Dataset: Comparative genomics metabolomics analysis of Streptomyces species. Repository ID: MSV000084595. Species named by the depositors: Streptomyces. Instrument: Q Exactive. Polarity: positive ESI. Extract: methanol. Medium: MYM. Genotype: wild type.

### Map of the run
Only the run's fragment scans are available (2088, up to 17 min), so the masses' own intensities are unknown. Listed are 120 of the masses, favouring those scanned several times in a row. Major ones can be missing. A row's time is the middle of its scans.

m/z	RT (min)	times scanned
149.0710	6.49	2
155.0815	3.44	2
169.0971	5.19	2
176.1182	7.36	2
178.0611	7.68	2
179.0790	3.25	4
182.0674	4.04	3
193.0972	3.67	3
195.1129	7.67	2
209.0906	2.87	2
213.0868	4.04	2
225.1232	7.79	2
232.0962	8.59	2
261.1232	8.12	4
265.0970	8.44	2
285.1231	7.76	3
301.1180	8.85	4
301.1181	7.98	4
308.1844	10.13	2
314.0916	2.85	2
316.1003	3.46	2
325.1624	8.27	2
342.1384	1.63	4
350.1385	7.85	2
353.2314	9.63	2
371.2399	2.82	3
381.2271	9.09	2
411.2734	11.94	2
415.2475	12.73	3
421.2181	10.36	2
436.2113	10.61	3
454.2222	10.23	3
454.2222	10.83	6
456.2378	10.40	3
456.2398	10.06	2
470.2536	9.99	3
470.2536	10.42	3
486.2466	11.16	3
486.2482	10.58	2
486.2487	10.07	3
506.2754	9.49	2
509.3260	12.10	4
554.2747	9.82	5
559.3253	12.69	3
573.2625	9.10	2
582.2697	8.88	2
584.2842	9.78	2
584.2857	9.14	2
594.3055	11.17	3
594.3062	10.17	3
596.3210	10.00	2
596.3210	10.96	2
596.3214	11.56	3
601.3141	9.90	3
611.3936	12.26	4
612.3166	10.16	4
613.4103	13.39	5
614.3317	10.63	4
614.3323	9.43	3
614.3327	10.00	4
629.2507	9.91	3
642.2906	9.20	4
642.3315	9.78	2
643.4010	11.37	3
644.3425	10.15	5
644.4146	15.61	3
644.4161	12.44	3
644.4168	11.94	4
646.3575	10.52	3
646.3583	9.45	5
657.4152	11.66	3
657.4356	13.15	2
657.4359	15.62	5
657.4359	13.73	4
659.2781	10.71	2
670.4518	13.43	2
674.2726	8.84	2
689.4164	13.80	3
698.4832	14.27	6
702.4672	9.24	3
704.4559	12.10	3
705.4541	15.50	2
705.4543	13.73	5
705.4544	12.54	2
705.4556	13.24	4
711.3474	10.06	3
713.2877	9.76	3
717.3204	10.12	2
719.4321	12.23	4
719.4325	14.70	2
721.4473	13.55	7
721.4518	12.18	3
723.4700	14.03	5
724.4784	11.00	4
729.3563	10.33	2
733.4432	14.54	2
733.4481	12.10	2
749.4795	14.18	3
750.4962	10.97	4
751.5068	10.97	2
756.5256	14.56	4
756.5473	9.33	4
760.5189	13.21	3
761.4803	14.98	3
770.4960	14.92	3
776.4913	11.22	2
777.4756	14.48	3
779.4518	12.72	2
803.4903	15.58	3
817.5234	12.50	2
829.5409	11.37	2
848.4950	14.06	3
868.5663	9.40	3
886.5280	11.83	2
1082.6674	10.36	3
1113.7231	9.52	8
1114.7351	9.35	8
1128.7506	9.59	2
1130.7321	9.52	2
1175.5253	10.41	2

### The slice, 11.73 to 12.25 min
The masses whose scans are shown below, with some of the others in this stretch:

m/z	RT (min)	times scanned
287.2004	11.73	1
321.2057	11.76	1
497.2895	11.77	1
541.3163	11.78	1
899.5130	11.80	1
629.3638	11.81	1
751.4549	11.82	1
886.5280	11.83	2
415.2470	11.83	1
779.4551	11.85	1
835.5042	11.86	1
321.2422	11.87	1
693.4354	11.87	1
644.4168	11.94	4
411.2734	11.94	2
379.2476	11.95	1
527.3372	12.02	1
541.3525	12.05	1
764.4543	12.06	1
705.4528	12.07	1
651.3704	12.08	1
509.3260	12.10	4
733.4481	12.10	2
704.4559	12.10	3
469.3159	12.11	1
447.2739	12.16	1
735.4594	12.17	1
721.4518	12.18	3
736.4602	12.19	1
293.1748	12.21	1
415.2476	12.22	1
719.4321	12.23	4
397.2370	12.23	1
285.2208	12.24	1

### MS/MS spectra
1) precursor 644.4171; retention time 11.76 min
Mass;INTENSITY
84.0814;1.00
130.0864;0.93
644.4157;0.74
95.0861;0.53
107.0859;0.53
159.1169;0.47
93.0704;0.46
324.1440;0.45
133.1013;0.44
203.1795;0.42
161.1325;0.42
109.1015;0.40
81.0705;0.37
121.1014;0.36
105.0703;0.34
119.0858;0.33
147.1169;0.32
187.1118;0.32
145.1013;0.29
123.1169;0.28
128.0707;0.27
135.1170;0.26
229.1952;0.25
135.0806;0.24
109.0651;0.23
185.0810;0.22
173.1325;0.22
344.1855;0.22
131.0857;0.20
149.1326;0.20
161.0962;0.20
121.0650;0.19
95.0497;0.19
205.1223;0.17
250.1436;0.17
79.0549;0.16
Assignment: The ion is C37H58NO8+.

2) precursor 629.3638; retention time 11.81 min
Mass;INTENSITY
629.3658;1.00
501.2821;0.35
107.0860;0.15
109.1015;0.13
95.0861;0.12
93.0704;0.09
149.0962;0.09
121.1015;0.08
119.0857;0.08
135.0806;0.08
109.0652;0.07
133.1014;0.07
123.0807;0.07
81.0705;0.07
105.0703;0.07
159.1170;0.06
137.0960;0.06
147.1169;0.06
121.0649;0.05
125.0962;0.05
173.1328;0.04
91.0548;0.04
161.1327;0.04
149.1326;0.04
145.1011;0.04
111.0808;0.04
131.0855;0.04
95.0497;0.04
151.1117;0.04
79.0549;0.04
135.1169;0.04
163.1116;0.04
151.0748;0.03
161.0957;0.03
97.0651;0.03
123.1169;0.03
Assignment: Low-mass fragments fit 149.0962 C10H13O+, 109.1015 C8H13+, 107.0860 C8H11+, 95.0861 C7H11+, 93.0704 C7H9+. Ranked ion formulas (unconfirmed): C31H53N2O11+ 0.44; C29H58O12P+ 0.09. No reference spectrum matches.

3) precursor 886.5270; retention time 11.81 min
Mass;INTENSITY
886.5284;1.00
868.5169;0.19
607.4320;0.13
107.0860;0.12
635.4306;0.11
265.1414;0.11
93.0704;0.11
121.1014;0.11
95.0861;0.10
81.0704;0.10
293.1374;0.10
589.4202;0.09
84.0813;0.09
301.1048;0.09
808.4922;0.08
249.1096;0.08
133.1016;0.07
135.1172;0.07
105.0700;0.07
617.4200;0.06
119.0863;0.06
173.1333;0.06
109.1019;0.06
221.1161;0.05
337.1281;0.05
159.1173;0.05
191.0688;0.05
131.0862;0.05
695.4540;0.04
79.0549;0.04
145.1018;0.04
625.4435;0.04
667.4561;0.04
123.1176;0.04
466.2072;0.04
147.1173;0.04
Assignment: Precursor loses H2O to 868.5169. Low-mass fragments fit 121.1014 C9H13+, 107.0860 C8H11+, 95.0861 C7H11+, 93.0704 C7H9+, 81.0704 C6H9+. Formula: undetermined. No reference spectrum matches.

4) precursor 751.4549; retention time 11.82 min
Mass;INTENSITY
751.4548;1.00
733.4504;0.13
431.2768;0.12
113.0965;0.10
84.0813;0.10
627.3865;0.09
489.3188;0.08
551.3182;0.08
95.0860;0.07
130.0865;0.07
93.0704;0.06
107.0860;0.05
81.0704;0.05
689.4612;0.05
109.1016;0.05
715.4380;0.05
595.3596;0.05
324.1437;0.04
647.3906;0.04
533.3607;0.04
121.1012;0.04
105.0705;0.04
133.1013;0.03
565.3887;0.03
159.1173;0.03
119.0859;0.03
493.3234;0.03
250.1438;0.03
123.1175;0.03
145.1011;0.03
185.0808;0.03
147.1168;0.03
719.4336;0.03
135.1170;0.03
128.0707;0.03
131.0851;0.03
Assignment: Low-mass fragments fit 130.0865 C6H12NO2+, 113.0965 C7H13O+, 95.0860 C7H11+, 93.0704 C7H9+, 84.0813 C5H10N+. Commonly read as 84.0813 (lysine or pipecolate immonium), though other structures fit. Formula: undetermined. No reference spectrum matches.

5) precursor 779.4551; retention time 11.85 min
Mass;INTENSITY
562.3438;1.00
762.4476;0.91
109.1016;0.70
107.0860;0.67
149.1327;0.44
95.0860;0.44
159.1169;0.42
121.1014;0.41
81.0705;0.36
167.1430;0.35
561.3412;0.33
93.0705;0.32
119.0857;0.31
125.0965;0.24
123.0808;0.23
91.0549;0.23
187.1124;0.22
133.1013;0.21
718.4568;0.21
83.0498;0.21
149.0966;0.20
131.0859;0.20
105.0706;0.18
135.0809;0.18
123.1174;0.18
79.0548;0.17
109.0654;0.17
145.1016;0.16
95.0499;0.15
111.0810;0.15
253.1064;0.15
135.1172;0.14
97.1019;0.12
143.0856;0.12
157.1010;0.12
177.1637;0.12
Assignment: Low-mass fragments fit 159.1169 C12H15+, 149.1327 C11H17+, 109.1016 C8H13+, 107.0860 C8H11+, 95.0860 C7H11+. Formula: undetermined. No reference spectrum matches.

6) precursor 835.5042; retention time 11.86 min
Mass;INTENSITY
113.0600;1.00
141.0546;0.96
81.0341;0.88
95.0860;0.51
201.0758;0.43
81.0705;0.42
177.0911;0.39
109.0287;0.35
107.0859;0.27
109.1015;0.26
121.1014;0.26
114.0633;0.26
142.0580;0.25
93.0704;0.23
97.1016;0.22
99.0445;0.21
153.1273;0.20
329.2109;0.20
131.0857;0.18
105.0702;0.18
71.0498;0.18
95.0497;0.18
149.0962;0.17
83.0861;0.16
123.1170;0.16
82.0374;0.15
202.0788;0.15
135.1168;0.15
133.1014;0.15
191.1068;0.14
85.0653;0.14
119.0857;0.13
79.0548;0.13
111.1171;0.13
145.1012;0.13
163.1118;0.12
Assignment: Low-mass fragments fit 141.0546 C7H9O3+, 113.0600 C6H9O2+, 95.0860 C7H11+, 81.0705 C6H9+, 81.0341 C5H5O+. Formula: undetermined. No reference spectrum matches.

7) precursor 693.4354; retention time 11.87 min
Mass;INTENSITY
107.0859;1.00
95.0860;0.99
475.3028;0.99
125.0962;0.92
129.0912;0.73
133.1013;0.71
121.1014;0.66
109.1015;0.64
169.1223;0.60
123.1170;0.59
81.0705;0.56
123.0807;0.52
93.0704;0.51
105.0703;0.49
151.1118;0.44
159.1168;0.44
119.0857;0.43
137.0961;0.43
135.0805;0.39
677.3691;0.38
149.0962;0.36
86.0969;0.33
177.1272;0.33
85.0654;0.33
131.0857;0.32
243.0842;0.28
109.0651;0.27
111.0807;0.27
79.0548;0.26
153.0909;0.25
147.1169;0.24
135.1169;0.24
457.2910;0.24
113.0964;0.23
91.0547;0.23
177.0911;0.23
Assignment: Low-mass fragments fit 133.1013 C10H13+, 129.0912 C7H13O2+, 125.0962 C8H13O+, 107.0859 C8H11+, 95.0860 C7H11+. Formula: undetermined. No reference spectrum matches.

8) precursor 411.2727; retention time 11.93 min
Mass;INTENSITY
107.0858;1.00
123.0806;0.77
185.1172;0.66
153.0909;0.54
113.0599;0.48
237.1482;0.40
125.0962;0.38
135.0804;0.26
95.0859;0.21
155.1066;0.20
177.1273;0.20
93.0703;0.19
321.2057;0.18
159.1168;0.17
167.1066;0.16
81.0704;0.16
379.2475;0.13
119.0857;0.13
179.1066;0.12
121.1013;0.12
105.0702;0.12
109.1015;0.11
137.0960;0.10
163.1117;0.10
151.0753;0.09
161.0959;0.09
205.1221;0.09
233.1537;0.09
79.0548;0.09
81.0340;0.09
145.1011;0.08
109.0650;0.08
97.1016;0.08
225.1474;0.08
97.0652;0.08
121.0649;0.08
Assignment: Precursor loses CH4O to 379.2475. Ion formula probably C23H39O6+.

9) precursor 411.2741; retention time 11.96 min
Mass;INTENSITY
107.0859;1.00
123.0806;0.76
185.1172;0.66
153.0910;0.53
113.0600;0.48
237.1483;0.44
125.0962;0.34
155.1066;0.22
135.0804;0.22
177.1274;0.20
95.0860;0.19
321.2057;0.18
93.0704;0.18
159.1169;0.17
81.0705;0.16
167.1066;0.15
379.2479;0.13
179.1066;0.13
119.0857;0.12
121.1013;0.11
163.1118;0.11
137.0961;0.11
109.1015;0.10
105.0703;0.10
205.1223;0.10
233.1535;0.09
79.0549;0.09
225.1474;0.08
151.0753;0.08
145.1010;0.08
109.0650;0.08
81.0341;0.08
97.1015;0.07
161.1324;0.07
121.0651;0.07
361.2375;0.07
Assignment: Ion formula probably C23H39O6+.

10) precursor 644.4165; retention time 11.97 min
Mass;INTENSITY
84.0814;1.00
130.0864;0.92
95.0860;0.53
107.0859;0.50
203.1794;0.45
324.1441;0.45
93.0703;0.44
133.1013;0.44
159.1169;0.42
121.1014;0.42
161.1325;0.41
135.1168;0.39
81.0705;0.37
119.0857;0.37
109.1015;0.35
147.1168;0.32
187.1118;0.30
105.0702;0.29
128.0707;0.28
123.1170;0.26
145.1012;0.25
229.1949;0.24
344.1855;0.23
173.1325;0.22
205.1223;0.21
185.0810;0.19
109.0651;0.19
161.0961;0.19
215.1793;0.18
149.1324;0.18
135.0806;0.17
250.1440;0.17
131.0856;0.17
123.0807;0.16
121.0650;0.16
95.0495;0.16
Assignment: The ion is C37H58NO8+.

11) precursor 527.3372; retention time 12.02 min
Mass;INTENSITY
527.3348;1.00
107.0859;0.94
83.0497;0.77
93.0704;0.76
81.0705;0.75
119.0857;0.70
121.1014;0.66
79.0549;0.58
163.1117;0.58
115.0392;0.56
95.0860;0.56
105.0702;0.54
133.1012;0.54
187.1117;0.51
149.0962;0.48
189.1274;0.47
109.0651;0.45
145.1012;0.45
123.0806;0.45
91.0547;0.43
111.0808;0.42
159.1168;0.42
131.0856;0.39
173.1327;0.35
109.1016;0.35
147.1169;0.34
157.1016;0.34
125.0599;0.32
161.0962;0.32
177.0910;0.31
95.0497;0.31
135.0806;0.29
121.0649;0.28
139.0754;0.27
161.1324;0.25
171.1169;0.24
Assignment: Level 3: related to the [M+H-2H2O]+ ion of Cucurbitacin IIb, CC(C)(O)CCC(=O)C(C)(O)C1C(O)CC2(C)C3CC=C4C(CC(O)C(O)C4(C)C)C3(C)C(=O)CC12C, with +C2H2O (+42.0106 Da). (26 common, 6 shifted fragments) Ion formula C32H47O6+. The link is tentative.

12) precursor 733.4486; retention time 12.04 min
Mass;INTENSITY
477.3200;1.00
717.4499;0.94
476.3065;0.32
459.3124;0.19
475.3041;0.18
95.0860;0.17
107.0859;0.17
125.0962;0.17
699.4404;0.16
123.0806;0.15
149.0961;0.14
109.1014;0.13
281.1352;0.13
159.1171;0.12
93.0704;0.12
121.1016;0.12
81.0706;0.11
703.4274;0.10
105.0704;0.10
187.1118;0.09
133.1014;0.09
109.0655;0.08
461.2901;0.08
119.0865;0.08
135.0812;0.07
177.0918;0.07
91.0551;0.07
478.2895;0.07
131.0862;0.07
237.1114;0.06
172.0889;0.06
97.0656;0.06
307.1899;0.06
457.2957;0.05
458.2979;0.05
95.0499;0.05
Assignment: Likely formula C39H66O11 ([M+Na]+, ion C39H66NaO11+).

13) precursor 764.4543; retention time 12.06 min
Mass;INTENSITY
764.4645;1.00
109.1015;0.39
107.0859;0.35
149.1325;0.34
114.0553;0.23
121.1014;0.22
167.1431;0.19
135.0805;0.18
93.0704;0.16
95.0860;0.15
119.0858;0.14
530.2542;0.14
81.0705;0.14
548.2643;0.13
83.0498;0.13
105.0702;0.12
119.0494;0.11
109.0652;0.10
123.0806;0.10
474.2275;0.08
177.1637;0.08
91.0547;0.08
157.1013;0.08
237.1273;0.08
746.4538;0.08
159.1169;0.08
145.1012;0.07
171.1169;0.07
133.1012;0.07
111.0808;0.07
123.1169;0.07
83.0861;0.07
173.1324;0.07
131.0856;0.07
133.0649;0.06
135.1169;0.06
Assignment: Low-mass fragments fit 149.1325 C11H17+, 121.1014 C9H13+, 114.0553 C5H8NO2+, 109.1015 C8H13+, 107.0859 C8H11+. Formula: undetermined. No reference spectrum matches.

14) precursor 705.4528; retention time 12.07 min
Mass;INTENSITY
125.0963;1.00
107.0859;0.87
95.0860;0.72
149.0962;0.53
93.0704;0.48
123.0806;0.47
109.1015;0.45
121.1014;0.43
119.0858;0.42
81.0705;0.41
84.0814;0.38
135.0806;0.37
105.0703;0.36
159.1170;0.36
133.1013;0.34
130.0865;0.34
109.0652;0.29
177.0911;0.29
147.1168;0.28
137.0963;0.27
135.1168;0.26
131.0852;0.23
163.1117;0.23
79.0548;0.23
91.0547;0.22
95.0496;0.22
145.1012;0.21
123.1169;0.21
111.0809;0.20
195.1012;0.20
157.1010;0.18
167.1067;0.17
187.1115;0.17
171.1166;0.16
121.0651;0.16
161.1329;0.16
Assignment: Low-mass fragments fit 149.0962 C10H13O+, 125.0963 C8H13O+, 107.0859 C8H11+, 95.0860 C7H11+, 93.0704 C7H9+. Ranked ion formulas (unconfirmed): C35H65N2O12+ 0.38. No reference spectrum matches.

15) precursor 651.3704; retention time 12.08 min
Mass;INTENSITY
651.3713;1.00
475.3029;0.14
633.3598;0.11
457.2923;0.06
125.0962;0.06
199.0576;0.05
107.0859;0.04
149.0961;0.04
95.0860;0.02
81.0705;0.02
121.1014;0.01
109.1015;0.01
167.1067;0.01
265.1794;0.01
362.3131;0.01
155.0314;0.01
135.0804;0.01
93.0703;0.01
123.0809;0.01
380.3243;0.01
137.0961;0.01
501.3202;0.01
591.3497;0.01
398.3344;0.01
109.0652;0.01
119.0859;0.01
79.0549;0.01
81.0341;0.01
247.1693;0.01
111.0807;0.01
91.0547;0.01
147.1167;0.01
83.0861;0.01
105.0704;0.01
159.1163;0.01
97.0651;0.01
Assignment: Precursor loses H2O to 633.3598. Low-mass fragments fit 149.0961 C10H13O+, 125.0962 C8H13O+, 107.0859 C8H11+, 95.0860 C7H11+, 81.0705 C6H9+. Formula: undetermined. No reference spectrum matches.

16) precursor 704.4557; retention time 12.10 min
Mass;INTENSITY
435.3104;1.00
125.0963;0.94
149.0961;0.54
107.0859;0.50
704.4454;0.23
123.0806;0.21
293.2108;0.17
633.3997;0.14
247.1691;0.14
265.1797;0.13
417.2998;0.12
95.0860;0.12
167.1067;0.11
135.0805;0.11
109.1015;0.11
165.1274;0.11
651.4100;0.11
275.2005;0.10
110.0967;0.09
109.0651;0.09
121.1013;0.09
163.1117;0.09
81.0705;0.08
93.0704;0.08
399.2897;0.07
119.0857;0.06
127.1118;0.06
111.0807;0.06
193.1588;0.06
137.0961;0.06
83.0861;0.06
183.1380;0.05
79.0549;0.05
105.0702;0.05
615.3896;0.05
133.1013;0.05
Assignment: Low-mass fragments fit 149.0961 C10H13O+, 125.0963 C8H13O+, 123.0806 C8H11O+, 107.0859 C8H11+, 95.0860 C7H11+. Ranked ion formulas (unconfirmed): C36H66NO12+ 0.21. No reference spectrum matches.

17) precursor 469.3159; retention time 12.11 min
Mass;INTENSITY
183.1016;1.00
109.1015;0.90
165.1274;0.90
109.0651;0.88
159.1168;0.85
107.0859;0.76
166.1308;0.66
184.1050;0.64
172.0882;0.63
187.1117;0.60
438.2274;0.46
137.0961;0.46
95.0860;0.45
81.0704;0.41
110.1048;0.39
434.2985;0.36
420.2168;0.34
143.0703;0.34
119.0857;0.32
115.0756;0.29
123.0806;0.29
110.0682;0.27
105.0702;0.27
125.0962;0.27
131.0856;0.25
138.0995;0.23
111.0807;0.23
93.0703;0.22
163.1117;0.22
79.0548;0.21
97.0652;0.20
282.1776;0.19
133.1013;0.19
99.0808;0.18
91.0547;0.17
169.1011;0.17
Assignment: Low-mass fragments fit 165.1274 C11H17O+, 159.1168 C12H15+, 109.1015 C8H13+, 109.0651 C7H9O+, 107.0859 C8H11+. Ranked ion formulas (unconfirmed): C26H45O7+ 0.59. The first would be C26H44O7 as [M+H]+. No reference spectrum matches.

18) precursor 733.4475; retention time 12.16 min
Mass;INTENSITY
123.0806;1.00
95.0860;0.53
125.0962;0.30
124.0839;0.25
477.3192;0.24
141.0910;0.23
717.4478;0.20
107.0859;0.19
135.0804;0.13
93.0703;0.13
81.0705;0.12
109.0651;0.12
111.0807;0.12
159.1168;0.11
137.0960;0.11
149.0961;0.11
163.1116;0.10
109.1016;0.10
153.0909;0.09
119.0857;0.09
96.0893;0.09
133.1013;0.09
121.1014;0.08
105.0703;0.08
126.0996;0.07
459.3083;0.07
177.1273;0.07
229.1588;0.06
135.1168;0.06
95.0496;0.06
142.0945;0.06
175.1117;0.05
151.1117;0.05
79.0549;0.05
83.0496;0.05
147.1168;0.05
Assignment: Low-mass fragments fit 141.0910 C8H13O2+, 125.0962 C8H13O+, 123.0806 C8H11O+, 107.0859 C8H11+, 95.0860 C7H11+. Ranked ion formulas (unconfirmed): C36H65N2O13+ 0.21; C48H61O6+ 0.11. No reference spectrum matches.

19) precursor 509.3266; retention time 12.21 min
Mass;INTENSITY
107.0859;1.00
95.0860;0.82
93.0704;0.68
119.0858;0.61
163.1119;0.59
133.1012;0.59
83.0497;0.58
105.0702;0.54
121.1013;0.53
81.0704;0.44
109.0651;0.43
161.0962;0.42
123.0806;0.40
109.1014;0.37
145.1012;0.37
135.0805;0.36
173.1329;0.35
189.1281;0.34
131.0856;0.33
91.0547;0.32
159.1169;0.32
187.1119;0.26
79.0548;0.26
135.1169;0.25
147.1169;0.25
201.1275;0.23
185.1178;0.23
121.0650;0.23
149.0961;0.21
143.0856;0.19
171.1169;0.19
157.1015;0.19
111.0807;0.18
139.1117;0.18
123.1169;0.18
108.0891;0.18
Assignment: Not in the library, but it fragments like a known compound (C#CCOC(=O)C1(C)CCC2(C)CCC3(C)C(=C2C1)CC(=O)C1C2(C)CCC(OC(C)=O)C(C)(C)C2CCC13C) offset by -42.0470 = -C3H6. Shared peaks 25, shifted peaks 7. Likely C32H44O5, observed as [M+H]+. The formula is firmer than the structure.

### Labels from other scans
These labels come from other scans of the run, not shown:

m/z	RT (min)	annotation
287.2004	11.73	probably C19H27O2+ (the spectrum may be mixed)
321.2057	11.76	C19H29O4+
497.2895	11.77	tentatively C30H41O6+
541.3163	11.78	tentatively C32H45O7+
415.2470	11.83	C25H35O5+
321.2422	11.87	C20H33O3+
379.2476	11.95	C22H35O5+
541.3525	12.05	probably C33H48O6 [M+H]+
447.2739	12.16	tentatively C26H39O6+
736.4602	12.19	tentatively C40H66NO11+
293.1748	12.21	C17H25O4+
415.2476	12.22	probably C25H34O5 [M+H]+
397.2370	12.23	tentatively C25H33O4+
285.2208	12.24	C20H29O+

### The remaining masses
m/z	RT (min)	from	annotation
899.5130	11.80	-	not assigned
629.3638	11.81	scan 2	not assigned
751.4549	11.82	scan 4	not assigned
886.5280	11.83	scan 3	not assigned
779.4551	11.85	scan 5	not assigned
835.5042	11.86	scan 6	not assigned
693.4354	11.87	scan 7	not assigned
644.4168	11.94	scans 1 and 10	C37H58NO8+
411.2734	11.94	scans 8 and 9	tentatively C23H39O6+
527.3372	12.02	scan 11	C32H47O6+
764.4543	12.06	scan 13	not assigned
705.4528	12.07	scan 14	not assigned
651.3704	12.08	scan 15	not assigned
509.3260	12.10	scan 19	probably C32H44O5 [M+H]+
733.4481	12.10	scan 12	probably C39H66O11 [M+Na]+
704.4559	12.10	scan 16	not assigned
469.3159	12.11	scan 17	not assigned
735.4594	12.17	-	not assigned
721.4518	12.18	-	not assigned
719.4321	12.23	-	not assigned